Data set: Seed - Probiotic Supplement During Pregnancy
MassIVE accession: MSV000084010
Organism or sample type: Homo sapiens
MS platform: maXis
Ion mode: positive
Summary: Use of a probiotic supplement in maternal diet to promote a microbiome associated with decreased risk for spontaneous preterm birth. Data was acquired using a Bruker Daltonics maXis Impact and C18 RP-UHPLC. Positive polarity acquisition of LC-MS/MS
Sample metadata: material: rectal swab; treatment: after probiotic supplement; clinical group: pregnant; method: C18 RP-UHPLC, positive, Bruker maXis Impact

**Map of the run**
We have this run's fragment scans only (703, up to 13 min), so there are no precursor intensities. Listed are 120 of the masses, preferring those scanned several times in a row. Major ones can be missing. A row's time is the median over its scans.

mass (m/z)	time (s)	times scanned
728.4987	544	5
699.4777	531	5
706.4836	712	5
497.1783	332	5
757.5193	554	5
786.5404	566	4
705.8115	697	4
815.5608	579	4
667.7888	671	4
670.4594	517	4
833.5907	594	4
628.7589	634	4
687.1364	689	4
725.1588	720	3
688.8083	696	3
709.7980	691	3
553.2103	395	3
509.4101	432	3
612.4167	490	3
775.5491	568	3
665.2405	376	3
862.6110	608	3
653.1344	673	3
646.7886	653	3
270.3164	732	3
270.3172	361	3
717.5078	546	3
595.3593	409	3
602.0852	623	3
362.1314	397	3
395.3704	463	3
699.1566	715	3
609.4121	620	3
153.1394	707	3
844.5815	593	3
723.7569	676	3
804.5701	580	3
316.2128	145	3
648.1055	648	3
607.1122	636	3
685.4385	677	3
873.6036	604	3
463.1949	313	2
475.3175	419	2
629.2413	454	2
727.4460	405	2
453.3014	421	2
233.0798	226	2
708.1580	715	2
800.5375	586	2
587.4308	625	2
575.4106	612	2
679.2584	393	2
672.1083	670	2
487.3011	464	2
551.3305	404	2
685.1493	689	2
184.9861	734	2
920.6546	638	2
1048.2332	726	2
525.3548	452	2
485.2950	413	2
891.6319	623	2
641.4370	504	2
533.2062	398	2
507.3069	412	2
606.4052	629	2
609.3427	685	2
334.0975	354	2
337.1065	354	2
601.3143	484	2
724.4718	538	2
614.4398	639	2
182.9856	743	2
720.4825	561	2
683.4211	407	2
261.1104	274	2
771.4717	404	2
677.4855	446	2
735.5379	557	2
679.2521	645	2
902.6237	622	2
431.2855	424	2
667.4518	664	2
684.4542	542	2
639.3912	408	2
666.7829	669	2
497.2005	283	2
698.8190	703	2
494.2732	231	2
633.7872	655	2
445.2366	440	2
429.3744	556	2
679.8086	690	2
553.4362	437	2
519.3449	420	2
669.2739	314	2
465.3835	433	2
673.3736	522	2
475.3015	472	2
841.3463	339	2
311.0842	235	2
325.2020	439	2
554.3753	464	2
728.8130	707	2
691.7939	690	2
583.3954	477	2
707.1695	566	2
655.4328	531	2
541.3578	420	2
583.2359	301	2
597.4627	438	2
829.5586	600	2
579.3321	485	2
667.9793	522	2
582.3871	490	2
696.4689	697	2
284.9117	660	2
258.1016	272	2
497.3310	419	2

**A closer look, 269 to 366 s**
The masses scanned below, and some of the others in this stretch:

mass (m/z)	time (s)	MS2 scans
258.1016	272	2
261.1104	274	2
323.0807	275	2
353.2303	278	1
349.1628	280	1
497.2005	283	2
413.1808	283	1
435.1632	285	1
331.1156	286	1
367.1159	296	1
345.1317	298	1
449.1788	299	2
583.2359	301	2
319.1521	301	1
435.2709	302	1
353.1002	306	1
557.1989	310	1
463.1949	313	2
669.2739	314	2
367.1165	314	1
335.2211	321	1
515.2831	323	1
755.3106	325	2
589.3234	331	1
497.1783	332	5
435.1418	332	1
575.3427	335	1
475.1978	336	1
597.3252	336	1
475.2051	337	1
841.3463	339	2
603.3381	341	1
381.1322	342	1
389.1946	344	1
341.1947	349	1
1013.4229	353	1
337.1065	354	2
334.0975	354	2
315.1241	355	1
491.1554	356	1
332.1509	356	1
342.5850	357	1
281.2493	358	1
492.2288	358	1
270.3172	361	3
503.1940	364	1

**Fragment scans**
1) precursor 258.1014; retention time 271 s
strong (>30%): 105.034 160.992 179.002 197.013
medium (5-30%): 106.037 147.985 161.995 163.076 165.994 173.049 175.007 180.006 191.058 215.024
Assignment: Reads as metal adduct ion.

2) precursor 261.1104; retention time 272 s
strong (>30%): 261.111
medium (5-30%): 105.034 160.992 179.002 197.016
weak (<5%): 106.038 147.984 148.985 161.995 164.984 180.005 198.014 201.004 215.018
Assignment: Composition C13H18NaO4+; not identified further. This ion alone may not settle the call.

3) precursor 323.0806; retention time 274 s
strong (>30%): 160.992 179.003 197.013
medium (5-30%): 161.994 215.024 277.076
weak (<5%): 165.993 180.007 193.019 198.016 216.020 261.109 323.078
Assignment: Reads as metal adduct ion.

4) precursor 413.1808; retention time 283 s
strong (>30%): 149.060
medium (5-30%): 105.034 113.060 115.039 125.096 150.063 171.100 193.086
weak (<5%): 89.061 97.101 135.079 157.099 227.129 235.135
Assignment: Ion C20H29O9+, likely [M+H]+ of C20H28O9; structure open.
Annotated peaks: m/z 89.061 C4H9O2+; m/z 97.101 C7H13+; m/z 105.034 C7H5O+; m/z 113.060 C6H9O2+; m/z 115.039 C5H7O3+; m/z 125.096 C8H13O+; m/z 149.060 C9H9O2+; m/z 171.100 C9H15O3+; m/z 193.086 C11H13O3+

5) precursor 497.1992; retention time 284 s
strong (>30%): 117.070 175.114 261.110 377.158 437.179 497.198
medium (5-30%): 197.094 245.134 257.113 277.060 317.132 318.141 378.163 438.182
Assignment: Neutral losses: C2H4O2 to 437.179, C6H12O6 to 317.132. Candidate ion formulas, none certain: C19H33N2O13+, score 0.16. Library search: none.

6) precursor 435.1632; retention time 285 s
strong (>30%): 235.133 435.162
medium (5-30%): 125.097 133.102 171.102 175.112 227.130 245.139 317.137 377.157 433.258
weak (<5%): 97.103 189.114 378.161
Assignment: Appears at about the same time as scan 4, and together they fit one molecule, C20H28O9, as [M+H]+ there and [M+Na]+ here. That would make the ion C20H28NaO9+.
Annotated peaks: m/z 97.103 C7H13+; m/z 125.097 C8H13O+; m/z 133.102 C10H13+; m/z 171.102 C9H15O3+; m/z 175.112 C12H15O+; m/z 189.114 C9H17O4+; m/z 227.130 C12H19O4+; m/z 435.162 C20H28NaO9+ precursor

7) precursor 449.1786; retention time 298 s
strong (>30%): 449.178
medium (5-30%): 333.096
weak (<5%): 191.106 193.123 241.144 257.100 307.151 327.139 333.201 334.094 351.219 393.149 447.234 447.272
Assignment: Ion formula probably C21H30NaO9+. A better scan would help confirm this.
Annotated peaks: m/z 193.123 C12H17O2+; m/z 327.139 C14H24NaO7+; m/z 333.096 C15H18NaO7+; m/z 333.201 C18H30NaO4+; m/z 393.149 C18H26NaO8+; m/z 449.178 C21H30NaO9+ precursor

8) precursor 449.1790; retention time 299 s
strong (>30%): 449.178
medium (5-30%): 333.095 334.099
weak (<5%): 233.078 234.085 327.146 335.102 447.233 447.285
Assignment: Ion formula probably C21H30NaO9+. A better scan would help confirm this.
Annotated peaks: m/z 233.078 C11H14NaO4+; m/z 333.095 C15H18NaO7+; m/z 449.178 C21H30NaO9+ precursor

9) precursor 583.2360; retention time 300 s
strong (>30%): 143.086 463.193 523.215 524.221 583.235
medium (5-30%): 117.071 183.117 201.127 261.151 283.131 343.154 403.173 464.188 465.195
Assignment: Ion C26H40NaO13+, likely [M+Na]+ of C26H40O13; structure open.
Annotated peaks: m/z 117.071 C9H9+; m/z 143.086 C11H11+; m/z 183.117 C14H15+; m/z 261.151 C16H21O3+; m/z 343.154 C18H24NaO5+; m/z 403.173 C20H28NaO7+; m/z 523.215 C24H36NaO11+; m/z 583.235 C26H40NaO13+ precursor

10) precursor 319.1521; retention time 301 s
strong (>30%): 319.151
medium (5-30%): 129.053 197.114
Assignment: Composition C16H24NaO5+; not identified further. A better scan would help confirm this.
Annotated peaks: m/z 129.053 C4H10NaO3+; m/z 197.114 C9H18NaO3+; m/z 319.151 C16H24NaO5+ precursor

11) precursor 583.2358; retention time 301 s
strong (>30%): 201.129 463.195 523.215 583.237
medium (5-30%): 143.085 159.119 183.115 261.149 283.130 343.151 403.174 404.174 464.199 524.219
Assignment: Ion formula probably C26H40NaO13+.
Annotated peaks: m/z 201.129 C14H17O+; m/z 283.130 C16H20NaO3+; m/z 343.151 C18H24NaO5+; m/z 403.174 C20H28NaO7+; m/z 523.215 C24H36NaO11+; m/z 583.237 C26H40NaO13+ precursor

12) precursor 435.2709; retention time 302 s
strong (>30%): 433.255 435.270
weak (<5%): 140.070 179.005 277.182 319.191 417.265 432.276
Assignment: Candidate ion formulas, none certain: C20H39N2O8+, score 0.13. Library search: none.

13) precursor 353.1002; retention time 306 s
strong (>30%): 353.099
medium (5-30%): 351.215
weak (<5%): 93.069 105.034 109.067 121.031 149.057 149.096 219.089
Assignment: Ion formula probably C18H18NaO6+. A better scan would help confirm this.

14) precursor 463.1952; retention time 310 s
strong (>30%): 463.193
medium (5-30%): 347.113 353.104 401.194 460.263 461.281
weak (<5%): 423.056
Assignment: Ion formula probably C22H32NaO9+. A better scan would help confirm this.

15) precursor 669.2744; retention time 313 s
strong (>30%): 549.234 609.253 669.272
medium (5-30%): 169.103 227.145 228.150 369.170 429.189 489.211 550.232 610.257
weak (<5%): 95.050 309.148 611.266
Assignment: Ion formula probably C30H46NaO15+.
Annotated peaks: m/z 95.050 C6H7O+; m/z 169.103 C13H13+; m/z 227.145 C16H19O+; m/z 369.170 C20H26NaO5+; m/z 429.189 C22H30NaO7+; m/z 489.211 C24H34NaO9+; m/z 609.253 C28H42NaO13+; m/z 669.272 C30H46NaO15+ precursor

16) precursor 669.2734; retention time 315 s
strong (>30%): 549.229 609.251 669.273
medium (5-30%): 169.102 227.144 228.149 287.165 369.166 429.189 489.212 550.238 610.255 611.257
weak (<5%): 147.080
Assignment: Ion C30H46NaO15+, likely [M+Na]+ of C30H46O15; structure open. A better scan would help confirm this.
Annotated peaks: m/z 147.080 C10H11O+; m/z 169.102 C13H13+; m/z 369.166 C20H26NaO5+; m/z 429.189 C22H30NaO7+; m/z 489.212 C24H34NaO9+; m/z 609.251 C28H42NaO13+; m/z 669.273 C30H46NaO15+ precursor

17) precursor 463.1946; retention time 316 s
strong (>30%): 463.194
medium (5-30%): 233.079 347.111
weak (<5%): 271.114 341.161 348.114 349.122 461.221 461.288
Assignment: Ion C22H32NaO9+, likely [M+Na]+ of C22H32O9; structure open.
Annotated peaks: m/z 271.114 C11H20NaO6+; m/z 347.111 C16H20NaO7+; m/z 463.194 C22H32NaO9+ precursor

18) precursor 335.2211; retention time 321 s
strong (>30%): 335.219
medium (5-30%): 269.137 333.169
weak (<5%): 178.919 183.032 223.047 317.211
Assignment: Ion formula probably C18H32NaO4+. A better scan would help confirm this.

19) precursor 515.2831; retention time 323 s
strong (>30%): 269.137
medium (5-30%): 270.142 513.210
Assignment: Ion formula probably C24H44NaO10+. This ion alone may not settle the call.

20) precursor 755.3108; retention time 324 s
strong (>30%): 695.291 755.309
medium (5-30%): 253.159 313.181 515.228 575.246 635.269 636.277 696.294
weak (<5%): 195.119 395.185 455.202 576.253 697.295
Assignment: Ion formula probably C34H52NaO17+.
Annotated peaks: m/z 195.119 C15H15+; m/z 455.202 C24H32NaO7+; m/z 575.246 C28H40NaO11+; m/z 695.291 C32H48NaO15+; m/z 755.309 C34H52NaO17+ precursor

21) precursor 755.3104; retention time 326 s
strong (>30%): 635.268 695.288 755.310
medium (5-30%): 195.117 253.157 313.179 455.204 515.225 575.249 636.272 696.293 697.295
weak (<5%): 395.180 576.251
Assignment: Neutral losses: C2H4O2 to 695.288, C6H12O6 to 575.249. Formula: undetermined. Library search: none.

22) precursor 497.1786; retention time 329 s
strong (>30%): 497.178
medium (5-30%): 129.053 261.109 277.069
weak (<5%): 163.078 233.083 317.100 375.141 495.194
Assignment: Ion C25H30NaO9+, likely [M+Na]+ of C25H30O9; structure open. A better scan would help confirm this.
Annotated peaks: m/z 129.053 C4H10NaO3+; m/z 233.083 C13H13O4+; m/z 261.109 C13H18NaO4+; m/z 497.178 C25H30NaO9+ precursor

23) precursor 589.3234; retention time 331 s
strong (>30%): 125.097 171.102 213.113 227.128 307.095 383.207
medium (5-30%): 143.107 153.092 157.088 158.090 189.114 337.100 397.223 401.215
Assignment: Ion formula probably C29H49O12+.
Annotated peaks: m/z 125.097 C8H13O+; m/z 143.107 C8H15O2+; m/z 153.092 C9H13O2+; m/z 157.088 C8H13O3+; m/z 171.102 C9H15O3+; m/z 189.114 C9H17O4+; m/z 213.113 C11H17O4+; m/z 227.128 C12H19O4+; m/z 307.095 C19H15O4+; m/z 383.207 C20H31O7+; m/z 397.223 C21H33O7+; m/z 401.215 C20H33O8+

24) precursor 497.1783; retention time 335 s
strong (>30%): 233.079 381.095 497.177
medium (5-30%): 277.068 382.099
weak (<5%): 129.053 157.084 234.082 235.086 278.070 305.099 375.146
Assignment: Ion C25H30NaO9+, likely [M+Na]+ of C25H30O9; structure open. Likely class: Benzene and substituted derivatives.
Annotated peaks: m/z 381.095 C19H18NaO7+; m/z 497.177 C25H30NaO9+ precursor

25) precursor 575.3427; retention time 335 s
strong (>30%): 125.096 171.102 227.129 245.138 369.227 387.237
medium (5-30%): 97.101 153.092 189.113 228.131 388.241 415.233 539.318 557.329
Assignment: Ion formula probably C29H51O11+.
Annotated peaks: m/z 97.101 C7H13+; m/z 125.096 C8H13O+; m/z 153.092 C9H13O2+; m/z 171.102 C9H15O3+; m/z 189.113 C9H17O4+; m/z 227.129 C12H19O4+; m/z 245.138 C12H21O5+; m/z 369.227 C20H33O6+; m/z 387.237 C20H35O7+; m/z 415.233 C21H35O8+; m/z 539.318 C29H47O9+; m/z 557.329 C29H49O10+

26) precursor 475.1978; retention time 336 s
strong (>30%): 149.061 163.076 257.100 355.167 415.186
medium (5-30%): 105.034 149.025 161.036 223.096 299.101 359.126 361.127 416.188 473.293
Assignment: Comes out with scan 22, and together they fit one molecule, C25H30O9, as [M+Na]+ there and [M+H]+ here. The ion is then C25H31O9+.
Annotated peaks: m/z 105.034 C7H5O+; m/z 149.025 C8H5O3+; m/z 149.061 C9H9O2+; m/z 163.076 C10H11O2+; m/z 223.096 C12H15O4+; m/z 257.100 C12H17O6+; m/z 359.126 C23H19O4+; m/z 361.127 C19H21O7+

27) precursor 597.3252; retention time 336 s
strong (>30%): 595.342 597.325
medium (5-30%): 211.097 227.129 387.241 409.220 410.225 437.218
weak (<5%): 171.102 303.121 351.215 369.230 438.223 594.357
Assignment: Composition C29H50NaO11+; not identified further.
Annotated peaks: m/z 171.102 C9H15O3+; m/z 211.097 C11H15O4+; m/z 227.129 C12H19O4+; m/z 387.241 C20H35O7+; m/z 437.218 C21H34NaO8+; m/z 597.325 C29H50NaO11+ precursor

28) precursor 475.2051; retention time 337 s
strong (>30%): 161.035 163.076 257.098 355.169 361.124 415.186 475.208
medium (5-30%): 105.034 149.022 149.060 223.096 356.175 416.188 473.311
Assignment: Neutral losses: C2H4O2 to 415.186. Formula: undetermined. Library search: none.

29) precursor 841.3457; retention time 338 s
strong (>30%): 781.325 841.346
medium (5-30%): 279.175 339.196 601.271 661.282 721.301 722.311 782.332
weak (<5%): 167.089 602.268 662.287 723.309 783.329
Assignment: Neutral losses: C2H4O2 to 781.325, C6H12O6 to 661.282. Formula: undetermined. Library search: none.

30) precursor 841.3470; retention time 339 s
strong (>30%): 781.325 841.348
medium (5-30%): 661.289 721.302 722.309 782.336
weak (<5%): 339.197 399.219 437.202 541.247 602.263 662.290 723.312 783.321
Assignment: Neutral losses: C2H4O2 to 781.325, C6H12O6 to 661.289. Formula: undetermined. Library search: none.

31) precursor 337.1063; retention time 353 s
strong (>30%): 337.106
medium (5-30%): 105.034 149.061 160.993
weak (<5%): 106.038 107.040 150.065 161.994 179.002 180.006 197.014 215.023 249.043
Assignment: Likely Diethylene glycol dibenzoate, O=C(OCCOCCOC(=O)c1ccccc1)c1ccccc1 (C18H18O5, [M+Na]+).

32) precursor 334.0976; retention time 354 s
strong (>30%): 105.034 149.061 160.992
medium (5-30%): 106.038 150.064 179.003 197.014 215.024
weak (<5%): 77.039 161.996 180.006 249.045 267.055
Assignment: Formula: undetermined. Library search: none.

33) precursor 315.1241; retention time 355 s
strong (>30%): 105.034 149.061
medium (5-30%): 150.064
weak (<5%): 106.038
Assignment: Elutes with scan 31, and together they fit one molecule, C18H18O5, as [M+Na]+ there and [M+H]+ here. Likely Diethylene glycol dibenzoate, O=C(OCCOCCOC(=O)c1ccccc1)c1ccccc1 or a close isomer (C18H18O5, [M+H]+).
Possible structures for C18H18O5 [M+H]+ (probability): Diethylene glycol dibenzoate, O=C(OCCOCCOC(=O)c1ccccc1)c1ccccc1: 42%; not listed: 58%
Annotated peaks: m/z 105.034 C7H5O+; m/z 149.061 C9H9O2+

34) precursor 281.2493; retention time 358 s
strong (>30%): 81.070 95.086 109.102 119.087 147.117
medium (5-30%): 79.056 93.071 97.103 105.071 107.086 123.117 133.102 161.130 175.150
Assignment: Composition C18H33O2+; not identified further.
Annotated peaks: m/z 79.056 C6H7+; m/z 81.070 C6H9+; m/z 93.071 C7H9+; m/z 95.086 C7H11+; m/z 97.103 C7H13+; m/z 105.071 C8H9+; m/z 107.086 C8H11+; m/z 109.102 C8H13+; m/z 119.087 C9H11+; m/z 123.117 C9H15+; m/z 133.102 C10H13+; m/z 147.117 C11H15+

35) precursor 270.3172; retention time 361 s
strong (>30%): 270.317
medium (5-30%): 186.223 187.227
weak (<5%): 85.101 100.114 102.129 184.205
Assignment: Composition C18H40N+; not identified further.
Annotated peaks: m/z 102.129 C6H16N+; m/z 184.205 C12H26N+; m/z 186.223 C12H28N+; m/z 270.317 C18H40N+ precursor

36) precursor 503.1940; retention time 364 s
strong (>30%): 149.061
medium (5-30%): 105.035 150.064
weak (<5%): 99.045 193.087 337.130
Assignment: Composition C26H31O10+; not identified further.
Annotated peaks: m/z 105.035 C7H5O+; m/z 149.061 C9H9O2+

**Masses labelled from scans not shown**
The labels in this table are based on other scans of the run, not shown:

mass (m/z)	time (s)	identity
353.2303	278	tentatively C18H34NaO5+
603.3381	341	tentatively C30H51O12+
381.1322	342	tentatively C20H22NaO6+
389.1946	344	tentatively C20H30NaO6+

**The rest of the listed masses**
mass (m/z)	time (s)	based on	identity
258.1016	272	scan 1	probably a metal adduct ion
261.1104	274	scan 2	probably C13H18NaO4+
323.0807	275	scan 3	probably a metal adduct ion
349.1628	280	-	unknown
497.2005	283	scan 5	unknown
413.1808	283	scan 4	probably C20H28O9 [M+H]+
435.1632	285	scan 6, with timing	probably [M+Na]+ of the molecule that gives 413.1808 (C20H28O9)
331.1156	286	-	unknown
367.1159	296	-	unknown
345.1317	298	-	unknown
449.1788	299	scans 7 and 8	tentatively C21H30NaO9+
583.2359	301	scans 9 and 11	probably C26H40O13 [M+Na]+
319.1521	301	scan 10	probably C16H24NaO5+
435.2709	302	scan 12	unknown
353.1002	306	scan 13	tentatively C18H18NaO6+
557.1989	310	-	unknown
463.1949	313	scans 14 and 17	probably C22H32O9 [M+Na]+
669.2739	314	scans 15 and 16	probably C30H46O15 [M+Na]+
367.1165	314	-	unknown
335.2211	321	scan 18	tentatively C18H32NaO4+
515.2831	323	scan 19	tentatively C24H44NaO10+
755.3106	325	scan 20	tentatively C34H52NaO17+
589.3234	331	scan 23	tentatively C29H49O12+
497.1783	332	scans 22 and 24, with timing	probably [M+Na]+ of the molecule that gives 475.1978 (C25H30O9)
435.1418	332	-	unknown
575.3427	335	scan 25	tentatively C29H51O11+
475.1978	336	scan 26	probably C25H30O9 [M+H]+
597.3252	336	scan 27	C29H50NaO11+
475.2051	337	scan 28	unknown
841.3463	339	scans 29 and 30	unknown
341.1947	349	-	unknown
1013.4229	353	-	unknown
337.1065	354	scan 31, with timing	probably [M+Na]+ of the molecule that gives 315.1241 (likely Diethylene glycol dibenzoate or an isomer), usually a lab contaminant
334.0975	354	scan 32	unknown
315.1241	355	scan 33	likely Diethylene glycol dibenzoate or an isomer, C18H18O5 [M+H]+, usually a lab contaminant
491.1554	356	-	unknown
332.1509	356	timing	probably [M+NH4]+ of the molecule that gives 315.1241 (likely Diethylene glycol dibenzoate or an isomer), usually a lab contaminant
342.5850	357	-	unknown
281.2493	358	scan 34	C18H33O2+
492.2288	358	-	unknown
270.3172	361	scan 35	C18H40N+
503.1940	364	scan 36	C26H31O10+

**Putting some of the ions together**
- At 283 s, 2 masses probably come from one molecule, C20H28O9: 413.1808 [M+H]+ and 435.1632 [M+Na]+.
- At 336 s, 2 masses probably come from one molecule, C25H30O9: 475.1978 [M+H]+ and 497.1783 [M+Na]+.
- At 355 s, 3 masses probably come from one molecule, likely Diethylene glycol dibenzoate or an isomer (C18H18O5), usually a lab contaminant: 315.1241 [M+H]+, 337.1065 [M+Na]+ and 332.1509 [M+NH4]+.